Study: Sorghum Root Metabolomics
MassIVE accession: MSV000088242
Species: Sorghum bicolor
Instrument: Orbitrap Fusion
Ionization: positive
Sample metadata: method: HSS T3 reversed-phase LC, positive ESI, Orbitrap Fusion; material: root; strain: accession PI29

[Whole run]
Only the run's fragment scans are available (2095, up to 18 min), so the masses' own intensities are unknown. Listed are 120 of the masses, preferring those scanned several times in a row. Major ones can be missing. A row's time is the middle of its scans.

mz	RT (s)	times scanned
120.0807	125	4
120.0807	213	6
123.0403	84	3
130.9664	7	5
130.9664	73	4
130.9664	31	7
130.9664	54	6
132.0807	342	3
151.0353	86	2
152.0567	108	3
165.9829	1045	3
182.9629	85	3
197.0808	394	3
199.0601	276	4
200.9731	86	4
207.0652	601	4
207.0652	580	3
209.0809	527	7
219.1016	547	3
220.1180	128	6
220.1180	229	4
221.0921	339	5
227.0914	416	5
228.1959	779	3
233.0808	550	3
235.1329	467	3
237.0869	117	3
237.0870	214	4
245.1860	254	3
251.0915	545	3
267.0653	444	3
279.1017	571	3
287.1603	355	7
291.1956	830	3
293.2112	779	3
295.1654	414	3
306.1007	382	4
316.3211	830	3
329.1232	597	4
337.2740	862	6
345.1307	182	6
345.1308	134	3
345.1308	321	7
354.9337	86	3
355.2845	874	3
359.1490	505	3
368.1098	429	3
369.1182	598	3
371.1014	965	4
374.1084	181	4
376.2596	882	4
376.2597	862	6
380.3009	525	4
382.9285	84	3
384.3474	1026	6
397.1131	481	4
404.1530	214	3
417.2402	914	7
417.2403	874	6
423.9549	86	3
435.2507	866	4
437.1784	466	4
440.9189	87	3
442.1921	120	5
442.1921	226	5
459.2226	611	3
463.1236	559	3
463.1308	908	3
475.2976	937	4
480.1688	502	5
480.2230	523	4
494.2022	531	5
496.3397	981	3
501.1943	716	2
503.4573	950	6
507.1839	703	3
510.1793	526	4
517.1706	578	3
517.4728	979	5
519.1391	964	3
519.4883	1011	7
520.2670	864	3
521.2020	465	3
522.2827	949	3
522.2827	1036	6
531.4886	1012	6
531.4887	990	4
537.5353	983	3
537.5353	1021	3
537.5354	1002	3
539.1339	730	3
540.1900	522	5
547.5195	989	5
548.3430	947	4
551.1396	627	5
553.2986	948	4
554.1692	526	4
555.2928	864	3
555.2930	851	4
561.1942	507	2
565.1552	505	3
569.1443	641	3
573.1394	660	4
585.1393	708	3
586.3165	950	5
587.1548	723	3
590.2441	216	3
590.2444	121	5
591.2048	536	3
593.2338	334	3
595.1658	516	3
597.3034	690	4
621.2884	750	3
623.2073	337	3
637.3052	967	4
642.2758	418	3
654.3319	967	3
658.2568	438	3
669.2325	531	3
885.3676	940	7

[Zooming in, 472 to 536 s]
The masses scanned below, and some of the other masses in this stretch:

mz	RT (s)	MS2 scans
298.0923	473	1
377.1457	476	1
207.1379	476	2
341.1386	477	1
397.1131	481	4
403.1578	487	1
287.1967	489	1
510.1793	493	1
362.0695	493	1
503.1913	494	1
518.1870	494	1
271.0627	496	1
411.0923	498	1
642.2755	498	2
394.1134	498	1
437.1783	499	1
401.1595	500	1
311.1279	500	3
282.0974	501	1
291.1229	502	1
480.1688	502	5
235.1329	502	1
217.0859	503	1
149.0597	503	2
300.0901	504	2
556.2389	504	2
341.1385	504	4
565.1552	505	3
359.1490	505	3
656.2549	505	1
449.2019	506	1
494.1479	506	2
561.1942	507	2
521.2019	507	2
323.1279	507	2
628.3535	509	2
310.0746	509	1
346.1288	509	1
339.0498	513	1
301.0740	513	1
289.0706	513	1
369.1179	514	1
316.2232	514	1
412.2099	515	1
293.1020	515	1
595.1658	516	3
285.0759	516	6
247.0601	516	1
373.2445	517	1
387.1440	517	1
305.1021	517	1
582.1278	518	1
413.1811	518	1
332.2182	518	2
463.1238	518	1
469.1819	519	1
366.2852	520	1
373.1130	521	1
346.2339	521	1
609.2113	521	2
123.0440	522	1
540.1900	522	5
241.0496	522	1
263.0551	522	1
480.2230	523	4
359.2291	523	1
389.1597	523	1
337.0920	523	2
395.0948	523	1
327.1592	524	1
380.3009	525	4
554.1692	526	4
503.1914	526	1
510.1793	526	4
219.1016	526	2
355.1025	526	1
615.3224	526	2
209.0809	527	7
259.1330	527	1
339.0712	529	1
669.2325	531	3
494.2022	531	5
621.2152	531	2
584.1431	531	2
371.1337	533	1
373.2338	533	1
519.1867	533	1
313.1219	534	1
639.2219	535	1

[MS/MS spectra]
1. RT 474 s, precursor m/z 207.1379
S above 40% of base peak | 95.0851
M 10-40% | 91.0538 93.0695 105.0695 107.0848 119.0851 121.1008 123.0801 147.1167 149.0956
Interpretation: Ion formula C13H19O2+; adduct and structure open. Confidence 1.00.
Peak formulas, by exact mass:
- 149.0956: C10H13O+ (loss of C3H6O)
- 147.1167: C11H15+ (loss of C2H4O2)
- 123.0801: C8H11O+ (loss of C5H8O)
- 121.1008: C9H13+ (loss of C4H6O2)
- 119.0851: C9H11+ (loss of C4H8O2)
- 107.0848: C8H11+
- 105.0695: C8H9+
- 95.0851: C7H11+
- 93.0695: C7H9+
- 91.0538: C7H7+

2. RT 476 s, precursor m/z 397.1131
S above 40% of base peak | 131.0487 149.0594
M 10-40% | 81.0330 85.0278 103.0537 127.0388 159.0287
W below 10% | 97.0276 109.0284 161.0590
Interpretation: Likely formula C18H20O10 ([M+H]+, ion C18H21O10+). Confidence 0.75.
Ranked candidates for C18H20O10 [M+H]+:
- O=C(O)CC(=O)OCC1OC(OC(=O)C=Cc2ccccc2)C(O)C(O)C1O (in silico), p=17%
- none of these, p=83%
Peak formulas, by exact mass:
- 161.0590: C10H9O2+
- 159.0287: C6H7O5+
- 149.0594: C9H9O2+
- 131.0487: C9H7O+
- 127.0388: C6H7O3+
- 109.0284: C6H5O2+
- 103.0537: C8H7+
- 97.0276: C5H5O2+
- 85.0278: C4H5O2+
- 81.0330: C5H5O+

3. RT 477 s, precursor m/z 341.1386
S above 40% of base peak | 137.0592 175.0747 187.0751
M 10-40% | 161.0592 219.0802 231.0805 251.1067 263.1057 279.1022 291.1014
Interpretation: Ion formula C20H21O5+; adduct and structure open. Confidence 1.00.
Peak formulas, by exact mass:
- 291.1014: C19H15O3+
- 263.1057: C18H15O2+ (loss of C2H6O3)
- 251.1067: C17H15O2+ (loss of C3H6O3)
- 231.0805: C17H11O+
- 219.0802: C16H11O+
- 187.0751: C12H11O2+
- 175.0747: C11H11O2+
- 161.0592: C10H9O2+
- 137.0592: C8H9O2+

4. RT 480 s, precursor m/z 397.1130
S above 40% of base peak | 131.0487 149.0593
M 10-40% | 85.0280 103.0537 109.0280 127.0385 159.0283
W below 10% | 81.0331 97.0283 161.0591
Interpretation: Likely formula C18H20O10 ([M+H]+, ion C18H21O10+). Confidence 0.75.
Ranked candidates for C18H20O10 [M+H]+:
- O=C(O)CC(=O)OCC1OC(OC(=O)C=Cc2ccccc2)C(O)C(O)C1O (in silico), p=17%
- none of these, p=83%
Peak formulas, by exact mass:
- 161.0591: C10H9O2+
- 159.0283: C6H7O5+
- 149.0593: C9H9O2+
- 131.0487: C9H7O+
- 127.0385: C6H7O3+
- 109.0280: C6H5O2+
- 103.0537: C8H7+
- 97.0283: C5H5O2+
- 85.0280: C4H5O2+
- 81.0331: C5H5O+

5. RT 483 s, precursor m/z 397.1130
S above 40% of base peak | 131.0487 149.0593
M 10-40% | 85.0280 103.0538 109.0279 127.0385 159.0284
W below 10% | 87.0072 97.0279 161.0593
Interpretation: Likely formula C18H20O10 ([M+H]+, ion C18H21O10+). Confidence 0.75.
Ranked candidates for C18H20O10 [M+H]+:
- O=C(O)CC(=O)OCC1OC(OC(=O)C=Cc2ccccc2)C(O)C(O)C1O (in silico), p=17%
- none of these, p=83%
Peak formulas, by exact mass:
- 161.0593: C10H9O2+
- 159.0284: C6H7O5+
- 149.0593: C9H9O2+
- 131.0487: C9H7O+
- 127.0385: C6H7O3+
- 109.0279: C6H5O2+
- 103.0538: C8H7+
- 97.0279: C5H5O2+
- 87.0072: C3H3O3+
- 85.0280: C4H5O2+

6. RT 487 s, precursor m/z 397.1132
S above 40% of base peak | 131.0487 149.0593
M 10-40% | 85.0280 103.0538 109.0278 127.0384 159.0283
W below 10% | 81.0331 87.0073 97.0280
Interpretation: Likely formula C18H20O10 ([M+H]+, ion C18H21O10+). Confidence 0.75.
Ranked candidates for C18H20O10 [M+H]+:
- O=C(O)CC(=O)OCC1OC(OC(=O)C=Cc2ccccc2)C(O)C(O)C1O (in silico), p=17%
- none of these, p=83%
Peak formulas, by exact mass:
- 159.0283: C6H7O5+
- 149.0593: C9H9O2+
- 131.0487: C9H7O+
- 127.0384: C6H7O3+
- 109.0278: C6H5O2+
- 103.0538: C8H7+
- 97.0280: C5H5O2+
- 87.0073: C3H3O3+
- 85.0280: C4H5O2+
- 81.0331: C5H5O+

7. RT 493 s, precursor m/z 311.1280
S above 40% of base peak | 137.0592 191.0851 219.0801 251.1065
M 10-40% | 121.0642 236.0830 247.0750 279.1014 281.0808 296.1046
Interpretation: Ion formula C19H19O4+; adduct and structure open. Confidence 1.00.
Peak formulas, by exact mass:
- 281.0808: C17H13O4+ (loss of C2H6)
- 279.1014: C18H15O3+ (loss of CH4O)
- 251.1065: C17H15O2+ (loss of C2H4O2)
- 247.0750: C17H11O2+
- 236.0830: C16H12O2+•
- 219.0801: C16H11O+ (loss of C3H8O3)
- 191.0851: C15H11+
- 137.0592: C8H9O2+
- 121.0642: C8H9O+

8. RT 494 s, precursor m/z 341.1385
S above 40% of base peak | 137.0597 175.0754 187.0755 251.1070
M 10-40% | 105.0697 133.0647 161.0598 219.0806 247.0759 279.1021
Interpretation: Ion formula C20H21O5+; adduct and structure open. Confidence 1.00.
Ranked candidates for C20H22O6 [M+H-H2O]+:
- Dehydrodiconiferyl alcohol, COc1cc(C2Oc3c(OC)cc(C=CCO)cc3C2CO)ccc1O, p=10%
- COc1cc(C2Oc3cc(C=CCO)cc(OC)c3C2CO)ccc1O, p=3%
- none of these, p=87%
Peak formulas, by exact mass:
- 219.0806: C16H11O+
- 187.0755: C12H11O2+
- 175.0754: C11H11O2+
- 161.0598: C10H9O2+
- 137.0597: C8H9O2+
- 133.0647: C9H9O+
- 105.0697: C8H9+

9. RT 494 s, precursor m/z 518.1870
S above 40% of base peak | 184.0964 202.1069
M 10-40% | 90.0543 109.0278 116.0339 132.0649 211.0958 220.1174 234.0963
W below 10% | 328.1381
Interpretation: Ion formula C22H32NO13+; adduct and structure open. Confidence 0.98.
Peak formulas, by exact mass:
- 328.1381: C15H22NO7+
- 234.0963: C9H16NO6+
- 220.1174: C9H18NO5+
- 211.0958: C11H15O4+
- 202.1069: C9H16NO4+
- 184.0964: C9H14NO3+
- 132.0649: C5H10NO3+
- 116.0339: C4H6NO3+
- 109.0278: C6H5O2+
- 90.0543: C3H8NO2+

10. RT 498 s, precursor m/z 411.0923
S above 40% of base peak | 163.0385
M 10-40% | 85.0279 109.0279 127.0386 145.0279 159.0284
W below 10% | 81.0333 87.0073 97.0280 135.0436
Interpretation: Ion formula C18H19O11+; adduct and structure open. Confidence 0.99.
Peak formulas, by exact mass:
- 163.0385: C9H7O3+
- 159.0284: C6H7O5+
- 145.0279: C9H5O2+
- 135.0436: C8H7O2+
- 127.0386: C6H7O3+
- 109.0279: C6H5O2+
- 97.0280: C5H5O2+
- 87.0073: C3H3O3+
- 85.0279: C4H5O2+
- 81.0333: C5H5O+

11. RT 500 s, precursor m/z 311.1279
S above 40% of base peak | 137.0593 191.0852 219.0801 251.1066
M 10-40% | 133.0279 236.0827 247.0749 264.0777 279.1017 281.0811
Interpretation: Ion formula C19H19O4+; adduct and structure open. Confidence 1.00.
Peak formulas, by exact mass:
- 264.0777: C17H12O3+•
- 251.1066: C17H15O2+ (loss of C2H4O2)
- 247.0749: C17H11O2+
- 236.0827: C16H12O2+•
- 219.0801: C16H11O+ (loss of C3H8O3)
- 191.0852: C15H11+
- 137.0593: C8H9O2+
- 133.0279: C8H5O2+

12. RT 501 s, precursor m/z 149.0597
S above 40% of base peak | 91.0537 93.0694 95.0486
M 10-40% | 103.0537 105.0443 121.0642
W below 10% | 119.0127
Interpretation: Ion formula C9H9O2+; adduct and structure open. Confidence 1.00.
Peak formulas, by exact mass:
- 121.0642: C8H9O+ (loss of CO)
- 103.0537: C8H7+ (loss of CH2O2)
- 95.0486: C6H7O+ (loss of C3H2O)
- 93.0694: C7H9+ (loss of C2O2)
- 91.0537: C7H7+ (loss of C2H2O2)

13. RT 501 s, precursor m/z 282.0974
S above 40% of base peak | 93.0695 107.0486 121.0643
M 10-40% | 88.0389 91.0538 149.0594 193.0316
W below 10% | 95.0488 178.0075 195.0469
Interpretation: Likely formula C13H15NO6 ([M+H]+, ion C13H16NO6+). Confidence 0.97. Likely class: Carboxylic acids and derivatives.
Peak formulas, by exact mass:
- 149.0594: C9H9O2+
- 121.0643: C8H9O+
- 107.0486: C7H7O+
- 95.0488: C6H7O+
- 93.0695: C7H9+
- 91.0538: C7H7+
- 88.0389: C3H6NO2+

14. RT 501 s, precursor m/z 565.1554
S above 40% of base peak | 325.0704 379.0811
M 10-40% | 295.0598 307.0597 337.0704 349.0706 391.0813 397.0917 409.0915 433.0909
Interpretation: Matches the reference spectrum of Isoschaftoside. Formula C26H28O14, ion [M+H]+, structure O=c1cc(-c2ccc(O)cc2)oc2c(C3OC(CO)C(O)C(O)C3O)c(O)c(C3OCC(O)C(O)C3O)c(O)c12. Isomers are not excluded. Belongs to Phenylpropanoids and polyketides / Flavonoids.
Peak formulas, by exact mass:
- 433.0909: C24H17O8+
- 337.0704: C19H13O6+
- 325.0704: C18H13O6+
- 307.0597: C18H11O5+
- 295.0598: C17H11O5+

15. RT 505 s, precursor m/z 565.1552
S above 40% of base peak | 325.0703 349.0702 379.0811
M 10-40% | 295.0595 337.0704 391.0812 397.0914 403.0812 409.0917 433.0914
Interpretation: Neutral formula C26H28O14 ([M+H]+); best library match Isoschaftoside, SMILES O=c1cc(-c2ccc(O)cc2)oc2c(C3OC(CO)C(O)C(O)C3O)c(O)c(C3OCC(O)C(O)C3O)c(O)c12. Isomers are not excluded. (Flavonoids).
Peak formulas, by exact mass:
- 433.0914: C24H17O8+
- 397.0914: C21H17O8+
- 337.0704: C19H13O6+
- 325.0703: C18H13O6+
- 295.0595: C17H11O5+

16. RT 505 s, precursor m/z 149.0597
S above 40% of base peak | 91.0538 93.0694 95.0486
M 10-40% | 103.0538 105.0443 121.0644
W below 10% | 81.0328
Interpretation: Ion formula C9H9O2+; adduct and structure open. Confidence 1.00.
Peak formulas, by exact mass:
- 121.0644: C8H9O+ (loss of CO)
- 103.0538: C8H7+ (loss of CH2O2)
- 95.0486: C6H7O+ (loss of C3H2O)
- 93.0694: C7H9+ (loss of C2O2)
- 91.0538: C7H7+ (loss of C2H2O2)

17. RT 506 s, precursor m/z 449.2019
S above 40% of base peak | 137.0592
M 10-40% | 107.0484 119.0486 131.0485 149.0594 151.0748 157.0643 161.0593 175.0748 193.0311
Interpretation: Fragments with one fitting formula: 151.0748 C9H11O2+, 137.0592 C8H9O2+, 107.0484 C7H7O+.

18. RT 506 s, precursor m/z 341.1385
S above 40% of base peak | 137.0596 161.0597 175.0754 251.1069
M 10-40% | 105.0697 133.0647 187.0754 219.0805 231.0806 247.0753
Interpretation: Ion formula C20H21O5+; adduct and structure open. Confidence 1.00.
Ranked candidates for C20H22O6 [M+H-H2O]+:
- Dehydrodiconiferyl alcohol, COc1cc(C2Oc3c(OC)cc(C=CCO)cc3C2CO)ccc1O, p=9%
- COc1cc(C2Oc3cc(C=CCO)cc(OC)c3C2CO)ccc1O, p=3%
- none of these, p=88%
Peak formulas, by exact mass:
- 247.0753: C17H11O2+
- 231.0806: C17H11O+
- 219.0805: C16H11O+
- 187.0754: C12H11O2+
- 175.0754: C11H11O2+
- 161.0597: C10H9O2+
- 137.0596: C8H9O2+
- 133.0647: C9H9O+
- 105.0697: C8H9+

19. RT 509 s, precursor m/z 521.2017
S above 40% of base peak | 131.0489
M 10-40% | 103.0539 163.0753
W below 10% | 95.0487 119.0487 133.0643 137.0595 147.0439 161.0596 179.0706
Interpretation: Ion formula C26H33O11+; adduct and structure open. Confidence 1.00.
Peak formulas, by exact mass:
- 163.0753: C10H11O2+
- 161.0596: C10H9O2+
- 147.0439: C9H7O2+
- 137.0595: C8H9O2+
- 131.0489: C9H7O+
- 103.0539: C8H7+

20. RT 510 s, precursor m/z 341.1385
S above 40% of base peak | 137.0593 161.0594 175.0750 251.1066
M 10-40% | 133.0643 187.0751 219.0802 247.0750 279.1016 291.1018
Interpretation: Ion formula C20H21O5+; adduct and structure open. Confidence 1.00.
Ranked candidates for C20H22O6 [M+H-H2O]+:
- Dehydrodiconiferyl alcohol, COc1cc(C2Oc3c(OC)cc(C=CCO)cc3C2CO)ccc1O, p=9%
- COc1cc(C2Oc3cc(C=CCO)cc(OC)c3C2CO)ccc1O, p=3%
- none of these, p=88%
Peak formulas, by exact mass:
- 279.1016: C18H15O3+ (loss of C2H6O2)
- 251.1066: C17H15O2+ (loss of C3H6O3)
- 247.0750: C17H11O2+
- 219.0802: C16H11O+
- 187.0751: C12H11O2+
- 175.0750: C11H11O2+
- 161.0594: C10H9O2+
- 137.0593: C8H9O2+
- 133.0643: C9H9O+

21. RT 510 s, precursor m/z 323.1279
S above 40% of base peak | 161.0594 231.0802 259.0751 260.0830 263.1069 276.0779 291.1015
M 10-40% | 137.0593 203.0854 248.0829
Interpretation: Ion formula C20H19O4+; adduct and structure open. Confidence 1.00.
Peak formulas, by exact mass:
- 291.1015: C19H15O3+ (loss of CH4O)
- 276.0779: C18H12O3+•
- 260.0830: C18H12O2+•
- 259.0751: C18H11O2+
- 248.0829: C17H12O2+•
- 231.0802: C17H11O+ (loss of C3H8O3)
- 203.0854: C16H11+
- 161.0594: C10H9O2+
- 137.0593: C8H9O2+

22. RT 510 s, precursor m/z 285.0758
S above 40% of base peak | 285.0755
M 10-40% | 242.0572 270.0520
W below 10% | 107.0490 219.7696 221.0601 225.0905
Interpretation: Ion formula C16H13O5+; adduct and structure open. Confidence 1.00.
Peak formulas, by exact mass:
- 285.0755: C16H13O5+ (precursor)
- 270.0520: C15H10O5+•
- 242.0572: C14H10O4+•
- 107.0490: C7H7O+

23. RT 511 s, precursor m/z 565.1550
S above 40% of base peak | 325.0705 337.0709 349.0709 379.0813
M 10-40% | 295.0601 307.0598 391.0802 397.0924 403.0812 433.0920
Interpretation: C26H28O14, seen as [M+H]+. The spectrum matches Isoschaftoside, O=c1cc(-c2ccc(O)cc2)oc2c(C3OC(CO)C(O)C(O)C3O)c(O)c(C3OCC(O)C(O)C3O)c(O)c12 (MSI level 2). Belongs to Phenylpropanoids and polyketides / Flavonoids.
Peak formulas, by exact mass:
- 325.0705: C18H13O6+
- 307.0598: C18H11O5+
- 295.0601: C17H11O5+

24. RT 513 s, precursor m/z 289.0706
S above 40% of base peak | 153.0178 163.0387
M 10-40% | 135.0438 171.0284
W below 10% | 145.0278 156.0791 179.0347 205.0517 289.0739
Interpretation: [M+H]+, C15H12O6, Oc1cc(O)c2c(c1)OC(c1ccc(O)c(O)c1)CC2=O, Eriodictyol [level 2] Could also be O=C1c2cc(O)cc(O)c2OCC1c1ccc(O)c(O)c1. (Phenylpropanoids and polyketides / Flavonoids).
Peak formulas, by exact mass:
- 171.0284: C7H7O5+
- 163.0387: C9H7O3+
- 153.0178: C7H5O4+
- 145.0278: C9H5O2+
- 135.0438: C8H7O2+

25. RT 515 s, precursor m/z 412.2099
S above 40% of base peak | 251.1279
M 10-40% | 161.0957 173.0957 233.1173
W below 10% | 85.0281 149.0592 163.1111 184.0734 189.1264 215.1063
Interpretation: Best ion formula, uncertain: C17H35NO8P+. A better scan would help confirm this. Confidence 0.87.
Peak formulas, by exact mass:
- 251.1279: C14H19O4+
- 233.1173: C14H17O3+
- 215.1063: C14H15O2+
- 189.1264: C13H17O+
- 173.0957: C12H13O+
- 163.1111: C11H15O+
- 161.0957: C11H13O+
- 85.0281: C4H5O2+

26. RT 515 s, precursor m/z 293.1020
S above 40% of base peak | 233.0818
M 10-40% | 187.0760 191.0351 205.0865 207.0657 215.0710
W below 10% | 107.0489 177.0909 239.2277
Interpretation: Best ion formula, uncertain: C15H17O6+. This ion alone may not settle the call.

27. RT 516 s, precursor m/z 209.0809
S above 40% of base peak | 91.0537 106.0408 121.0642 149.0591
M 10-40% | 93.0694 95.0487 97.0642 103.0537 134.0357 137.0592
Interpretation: Ion formula C11H13O4+; adduct and structure open. Confidence 1.00.
Peak formulas, by exact mass:
- 149.0591: C9H9O2+ (loss of C2H4O2)
- 137.0592: C8H9O2+ (loss of C3H4O2)
- 134.0357: C8H6O2+•
- 121.0642: C8H9O+ (loss of C3H4O3)
- 106.0408: C7H6O+•
- 103.0537: C8H7+
- 97.0642: C6H9O+
- 95.0487: C6H7O+
- 93.0694: C7H9+
- 91.0537: C7H7+

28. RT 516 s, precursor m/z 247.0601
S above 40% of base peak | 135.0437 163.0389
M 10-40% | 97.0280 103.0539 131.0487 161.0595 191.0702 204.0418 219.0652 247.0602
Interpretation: Ion formula C13H11O5+; adduct and structure open. Confidence 1.00.
Peak formulas, by exact mass:
- 247.0602: C13H11O5+ (precursor)
- 219.0652: C12H11O4+ (loss of CO)
- 204.0418: C11H8O4+•
- 191.0702: C11H11O3+ (loss of C2O2)
- 163.0389: C9H7O3+ (loss of C4H4O2)
- 161.0595: C10H9O2+ (loss of C3H2O3)
- 135.0437: C8H7O2+
- 131.0487: C9H7O+
- 103.0539: C8H7+
- 97.0280: C5H5O2+

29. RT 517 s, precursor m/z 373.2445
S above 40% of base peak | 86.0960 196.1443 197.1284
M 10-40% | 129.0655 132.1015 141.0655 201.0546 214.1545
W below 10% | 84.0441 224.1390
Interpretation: Likely formula C17H32N4O5 ([M+H]+, ion C17H33N4O5+). Confidence 0.97.
Peak formulas, by exact mass:
- 224.1390: C11H18N3O2+
- 214.1545: C10H20N3O2+
- 201.0546: C12H9O3+
- 197.1284: C10H17N2O2+
- 196.1443: C10H18N3O+
- 141.0655: C6H9N2O2+
- 132.1015: C6H14NO2+
- 129.0655: C5H9N2O2+
- 86.0960: C5H12N+
- 84.0441: C4H6NO+

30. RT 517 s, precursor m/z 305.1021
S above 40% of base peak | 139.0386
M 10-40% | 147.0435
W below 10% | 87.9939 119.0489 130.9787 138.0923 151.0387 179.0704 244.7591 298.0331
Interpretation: Likely formula C16H16O6 ([M+H]+, ion C16H17O6+). Confidence 0.99.
Ranked candidates for C16H16O6 [M+H]+:
- Meciadanol, COC1Cc2c(O)cc(O)cc2OC1c1ccc(O)c(O)c1, p=27%
- Symplocosidin, COc1cc(C2Oc3cc(O)cc(O)c3CC2O)ccc1O, p=17%
- 4'-O-Methylcatechin, COc1ccc(C2Oc3cc(O)cc(O)c3CC2O)cc1O, p=12%
- COC1(c2ccc(O)c(O)c2)CCc2c(O)cc(O)cc2O1, p=3%
- none of these, p=41%
Peak formulas, by exact mass:
- 179.0704: C10H11O3+
- 151.0387: C8H7O3+
- 147.0435: C9H7O2+
- 139.0386: C7H7O3+
- 119.0489: C8H7O+

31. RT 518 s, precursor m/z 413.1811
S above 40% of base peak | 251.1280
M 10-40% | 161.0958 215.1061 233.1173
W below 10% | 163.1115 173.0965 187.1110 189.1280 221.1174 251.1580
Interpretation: Likely formula C20H28O9 ([M+H]+, ion C20H29O9+).

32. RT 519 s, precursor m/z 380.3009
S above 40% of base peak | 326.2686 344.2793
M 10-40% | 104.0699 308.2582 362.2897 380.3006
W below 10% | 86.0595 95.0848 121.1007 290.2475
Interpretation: Likely formula C19H41NO6 ([M+H]+, ion C19H42NO6+). Confidence 0.86.
Peak formulas, by exact mass:
- 380.3006: C19H42NO6+ (precursor)
- 362.2897: C19H40NO5+ (loss of H2O)
- 344.2793: C19H38NO4+ (loss of 2 H2O)
- 326.2686: C19H36NO3+ (loss of 3 H2O)
- 308.2582: C19H34NO2+
- 290.2475: C19H32NO+
- 121.1007: C9H13+
- 104.0699: C4H10NO2+
- 95.0848: C7H11+
- 86.0595: C4H8NO+

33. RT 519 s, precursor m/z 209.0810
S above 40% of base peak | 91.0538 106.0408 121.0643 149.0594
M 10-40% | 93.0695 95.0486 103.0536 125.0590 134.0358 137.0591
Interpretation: Ion formula C11H13O4+; adduct and structure open. Confidence 1.00.
Peak formulas, by exact mass:
- 149.0594: C9H9O2+ (loss of C2H4O2)
- 137.0591: C8H9O2+ (loss of C3H4O2)
- 134.0358: C8H6O2+•
- 125.0590: C7H9O2+ (loss of C4H4O2)
- 121.0643: C8H9O+ (loss of C3H4O3)
- 106.0408: C7H6O+•
- 103.0536: C8H7+
- 95.0486: C6H7O+
- 93.0695: C7H9+
- 91.0538: C7H7+

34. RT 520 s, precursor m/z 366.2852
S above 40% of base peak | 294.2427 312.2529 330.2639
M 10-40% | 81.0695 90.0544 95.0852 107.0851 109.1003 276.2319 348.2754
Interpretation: Likely formula C18H39NO6 ([M+H]+, ion C18H40NO6+). Confidence 0.94.
Peak formulas, by exact mass:
- 312.2529: C18H34NO3+ (loss of 3 H2O)
- 294.2427: C18H32NO2+
- 276.2319: C18H30NO+
- 109.1003: C8H13+
- 107.0851: C8H11+
- 95.0852: C7H11+
- 90.0544: C3H8NO2+
- 81.0695: C6H9+

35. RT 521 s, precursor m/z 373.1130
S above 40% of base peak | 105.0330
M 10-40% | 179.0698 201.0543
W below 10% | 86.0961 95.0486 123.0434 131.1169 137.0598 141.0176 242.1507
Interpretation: Formula C16H20O10, ion [M+H]+. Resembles 6-(3-benzoyloxy-2-hydroxypropoxy)-3,4,5-trihydroxyoxane-2-carboxylic acid (O=C(OCC(O)COC1OC(C(=O)O)C(O)C(O)C1O)c1ccccc1) but not peak for peak; possibly an isomer. (Organic oxygen compounds > Organooxygen compounds).
Peak formulas, by exact mass:
- 201.0543: C12H9O3+
- 179.0698: C10H11O3+
- 141.0176: C6H5O4+
- 123.0434: C7H7O2+
- 105.0330: C7H5O+
- 95.0486: C6H7O+

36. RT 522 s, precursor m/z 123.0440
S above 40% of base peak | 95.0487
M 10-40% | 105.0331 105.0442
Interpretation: Likely formula C7H6O2 ([M+H]+, ion C7H7O2+). Confidence 0.94.
Ranked candidates for C7H6O2 [M+H]+:
- 4-hydroxybenzaldehyde, O=Cc1ccc(O)cc1, p=22%
- none of these, p=78%
Peak formulas, by exact mass:
- 105.0331: C7H5O+ (loss of H2O)
- 95.0487: C6H7O+ (loss of CO)

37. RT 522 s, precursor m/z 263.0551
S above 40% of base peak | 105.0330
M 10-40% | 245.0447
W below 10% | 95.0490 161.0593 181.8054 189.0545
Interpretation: Likely formula C13H10O6 ([M+H]+, ion C13H11O6+). Confidence 0.97.
Peak formulas, by exact mass:
- 189.0545: C11H9O3+ (loss of C2H2O3)
- 161.0593: C10H9O2+
- 105.0330: C7H5O+
- 95.0490: C6H7O+

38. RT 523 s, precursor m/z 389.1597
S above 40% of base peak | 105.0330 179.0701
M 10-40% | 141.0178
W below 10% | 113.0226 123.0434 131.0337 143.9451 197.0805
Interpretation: Best ion formula, uncertain: C21H25O7+. Confidence 0.87.
Peak formulas, by exact mass:
- 197.0805: C10H13O4+
- 179.0701: C10H11O3+
- 141.0178: C6H5O4+
- 123.0434: C7H7O2+
- 105.0330: C7H5O+

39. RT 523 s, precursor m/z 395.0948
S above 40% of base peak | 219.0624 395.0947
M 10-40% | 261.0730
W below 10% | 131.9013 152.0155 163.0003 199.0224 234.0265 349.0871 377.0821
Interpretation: Comes out with scan 35, and the two masses fit one molecule, C16H20O10, as [M+H]+ there and [M+Na]+ here. From this scan alone: [M+Na]+ of C16H20O10: O=C(OCC(O)COC1OC(C(=O)O)C(O)C(O)C1O)c1ccccc1, or an isomer much like it. Confidence 0.98. Likely class: Organooxygen compounds.
Peak formulas, by exact mass:
- 395.0947: C16H20NaO10+ (precursor)
- 377.0821: C16H18NaO9+ (loss of H2O)
- 261.0730: C12H14NaO5+
- 219.0624: C10H12NaO4+
- 199.0224: C8H7O6+
- 163.0003: C6H4NaO4+

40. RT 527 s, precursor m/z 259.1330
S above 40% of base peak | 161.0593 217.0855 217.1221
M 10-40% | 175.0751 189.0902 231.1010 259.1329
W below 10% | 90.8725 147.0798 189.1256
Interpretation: Ion formula C16H19O3+; adduct and structure open. Confidence 0.98.
Peak formulas, by exact mass:
- 259.1329: C16H19O3+ (precursor)
- 231.1010: C14H15O3+ (loss of C2H4)
- 217.1221: C14H17O2+ (loss of C2H2O)
- 217.0855: C13H13O3+ (loss of C3H6)
- 189.0902: C12H13O2+ (loss of C4H6O)
- 175.0751: C11H11O2+ (loss of C5H8O)
- 161.0593: C10H9O2+ (loss of C6H10O)
- 147.0798: C10H11O+

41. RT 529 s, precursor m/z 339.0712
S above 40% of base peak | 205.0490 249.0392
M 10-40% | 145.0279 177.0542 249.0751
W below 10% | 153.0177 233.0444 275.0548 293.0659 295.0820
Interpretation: Likely formula C15H14O9 ([M+H]+, ion C15H15O9+). Confidence 0.98.
Peak formulas, by exact mass:
- 275.0548: C14H11O6+ (loss of CH2O2 + H2O)
- 249.0751: C13H13O5+ (loss of C2H2O4)
- 249.0392: C12H9O6+ (loss of C3H6O3)
- 233.0444: C12H9O5+
- 205.0490: C11H9O4+
- 177.0542: C10H9O3+
- 153.0177: C7H5O4+
- 145.0279: C9H5O2+

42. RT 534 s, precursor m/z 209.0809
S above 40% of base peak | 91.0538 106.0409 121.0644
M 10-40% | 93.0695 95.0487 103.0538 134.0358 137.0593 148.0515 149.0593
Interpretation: Ion formula C11H13O4+; adduct and structure open. Confidence 1.00.
Peak formulas, by exact mass:
- 149.0593: C9H9O2+ (loss of C2H4O2)
- 148.0515: C9H8O2+•
- 137.0593: C8H9O2+ (loss of C3H4O2)
- 134.0358: C8H6O2+•
- 121.0644: C8H9O+ (loss of C3H4O3)
- 106.0409: C7H6O+•
- 103.0538: C8H7+
- 95.0487: C6H7O+
- 93.0695: C7H9+
- 91.0538: C7H7+

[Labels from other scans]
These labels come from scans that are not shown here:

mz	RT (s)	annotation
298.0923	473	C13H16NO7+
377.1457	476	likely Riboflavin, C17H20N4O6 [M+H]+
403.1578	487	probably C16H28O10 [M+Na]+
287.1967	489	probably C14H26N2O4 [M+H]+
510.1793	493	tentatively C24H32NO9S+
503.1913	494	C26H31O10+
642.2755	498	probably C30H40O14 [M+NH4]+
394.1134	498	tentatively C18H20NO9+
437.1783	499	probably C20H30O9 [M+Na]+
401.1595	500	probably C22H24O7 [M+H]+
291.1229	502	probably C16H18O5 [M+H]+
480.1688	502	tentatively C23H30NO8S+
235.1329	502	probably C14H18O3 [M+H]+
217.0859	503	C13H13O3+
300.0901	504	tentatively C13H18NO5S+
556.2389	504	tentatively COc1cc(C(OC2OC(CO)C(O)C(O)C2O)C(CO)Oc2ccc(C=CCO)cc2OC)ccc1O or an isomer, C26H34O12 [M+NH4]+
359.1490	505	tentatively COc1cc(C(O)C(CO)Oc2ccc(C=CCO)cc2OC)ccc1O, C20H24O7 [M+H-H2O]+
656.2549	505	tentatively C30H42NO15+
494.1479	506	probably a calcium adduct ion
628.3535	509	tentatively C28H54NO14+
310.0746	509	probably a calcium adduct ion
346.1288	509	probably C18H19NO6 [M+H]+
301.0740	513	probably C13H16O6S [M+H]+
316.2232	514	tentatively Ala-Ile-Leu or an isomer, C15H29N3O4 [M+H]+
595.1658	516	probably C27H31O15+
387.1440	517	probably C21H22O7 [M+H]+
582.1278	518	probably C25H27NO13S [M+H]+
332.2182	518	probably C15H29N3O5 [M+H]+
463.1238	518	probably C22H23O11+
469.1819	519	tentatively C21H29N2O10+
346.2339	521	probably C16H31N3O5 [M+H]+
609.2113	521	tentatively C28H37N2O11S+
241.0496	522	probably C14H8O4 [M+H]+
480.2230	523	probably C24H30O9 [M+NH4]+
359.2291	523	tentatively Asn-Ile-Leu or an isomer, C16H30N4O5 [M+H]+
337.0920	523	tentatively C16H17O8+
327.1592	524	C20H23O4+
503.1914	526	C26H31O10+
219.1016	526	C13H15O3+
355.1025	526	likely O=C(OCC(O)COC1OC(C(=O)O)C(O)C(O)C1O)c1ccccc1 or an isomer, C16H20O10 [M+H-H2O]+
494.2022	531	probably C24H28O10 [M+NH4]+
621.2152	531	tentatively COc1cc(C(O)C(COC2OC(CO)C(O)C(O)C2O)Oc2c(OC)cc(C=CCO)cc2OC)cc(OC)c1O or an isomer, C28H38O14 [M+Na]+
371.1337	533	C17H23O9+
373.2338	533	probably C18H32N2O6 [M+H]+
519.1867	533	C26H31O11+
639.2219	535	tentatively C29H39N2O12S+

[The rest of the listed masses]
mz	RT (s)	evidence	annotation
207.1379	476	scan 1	C13H19O2+
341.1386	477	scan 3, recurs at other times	C20H21O5+ (perhaps background, or a peak's tail)
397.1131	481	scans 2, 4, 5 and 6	probably C18H20O10 [M+H]+
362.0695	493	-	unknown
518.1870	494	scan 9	C22H32NO13+
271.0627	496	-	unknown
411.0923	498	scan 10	C18H19O11+
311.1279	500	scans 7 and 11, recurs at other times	C19H19O4+ (perhaps background, or a peak's tail)
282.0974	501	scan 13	probably C13H15NO6 [M+H]+
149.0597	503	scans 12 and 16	C9H9O2+
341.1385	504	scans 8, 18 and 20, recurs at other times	C20H21O5+ (perhaps background, or a peak's tail)
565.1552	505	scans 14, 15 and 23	putatively Isoschaftoside, C26H28O14 [M+H]+
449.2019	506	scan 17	unknown
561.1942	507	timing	probably [M+Na]+ of the molecule that gives 556.2389 (C26H34O12)
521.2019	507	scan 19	C26H33O11+
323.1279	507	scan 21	C20H19O4+
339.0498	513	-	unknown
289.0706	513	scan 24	putatively Eriodictyol or an isomer, C15H12O6 [M+H]+
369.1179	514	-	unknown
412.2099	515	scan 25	tentatively C17H35NO8P+
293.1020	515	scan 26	tentatively C15H17O6+
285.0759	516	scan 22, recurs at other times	C16H13O5+ (perhaps background, or a peak's tail)
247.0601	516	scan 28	C13H11O5+
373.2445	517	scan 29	probably C17H32N4O5 [M+H]+
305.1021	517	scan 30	probably C16H16O6 [M+H]+
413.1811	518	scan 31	probably C20H28O9 [M+H]+
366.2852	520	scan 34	probably C18H39NO6 [M+H]+
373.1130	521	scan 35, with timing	tentatively 6-(3-benzoyloxy-2-hydroxypropoxy)-3,4,5-trihydroxyoxane-2-carboxylic acid or an isomer, C16H20O10 [M+H]+, though it may just be [M+H]+ of the molecule that gives 395.0948 (O=C(OCC(O)COC1OC(C(=O)O)C(O)C(O)C1O)c1ccccc1 or an isomer)
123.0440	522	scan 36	probably C7H6O2 [M+H]+
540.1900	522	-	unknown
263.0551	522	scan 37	probably C13H10O6 [M+H]+
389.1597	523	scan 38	tentatively C21H25O7+
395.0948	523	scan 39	O=C(OCC(O)COC1OC(C(=O)O)C(O)C(O)C1O)c1ccccc1 or an isomer, C16H20O10 [M+Na]+
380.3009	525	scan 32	probably C19H41NO6 [M+H]+
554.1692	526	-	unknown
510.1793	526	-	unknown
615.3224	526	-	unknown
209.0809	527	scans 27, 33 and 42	C11H13O4+
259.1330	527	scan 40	C16H19O3+
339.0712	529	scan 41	probably C15H14O9 [M+H]+
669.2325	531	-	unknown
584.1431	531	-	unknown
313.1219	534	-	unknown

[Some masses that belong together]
- At 504 s, 2 masses probably come from one molecule, tentatively COc1cc(C(OC2OC(CO)C(O)C(O)C2O)C(CO)Oc2ccc(C=CCO)cc2OC)ccc1O or an isomer (C26H34O12): 556.2389 [M+NH4]+ and 561.1942 [M+Na]+.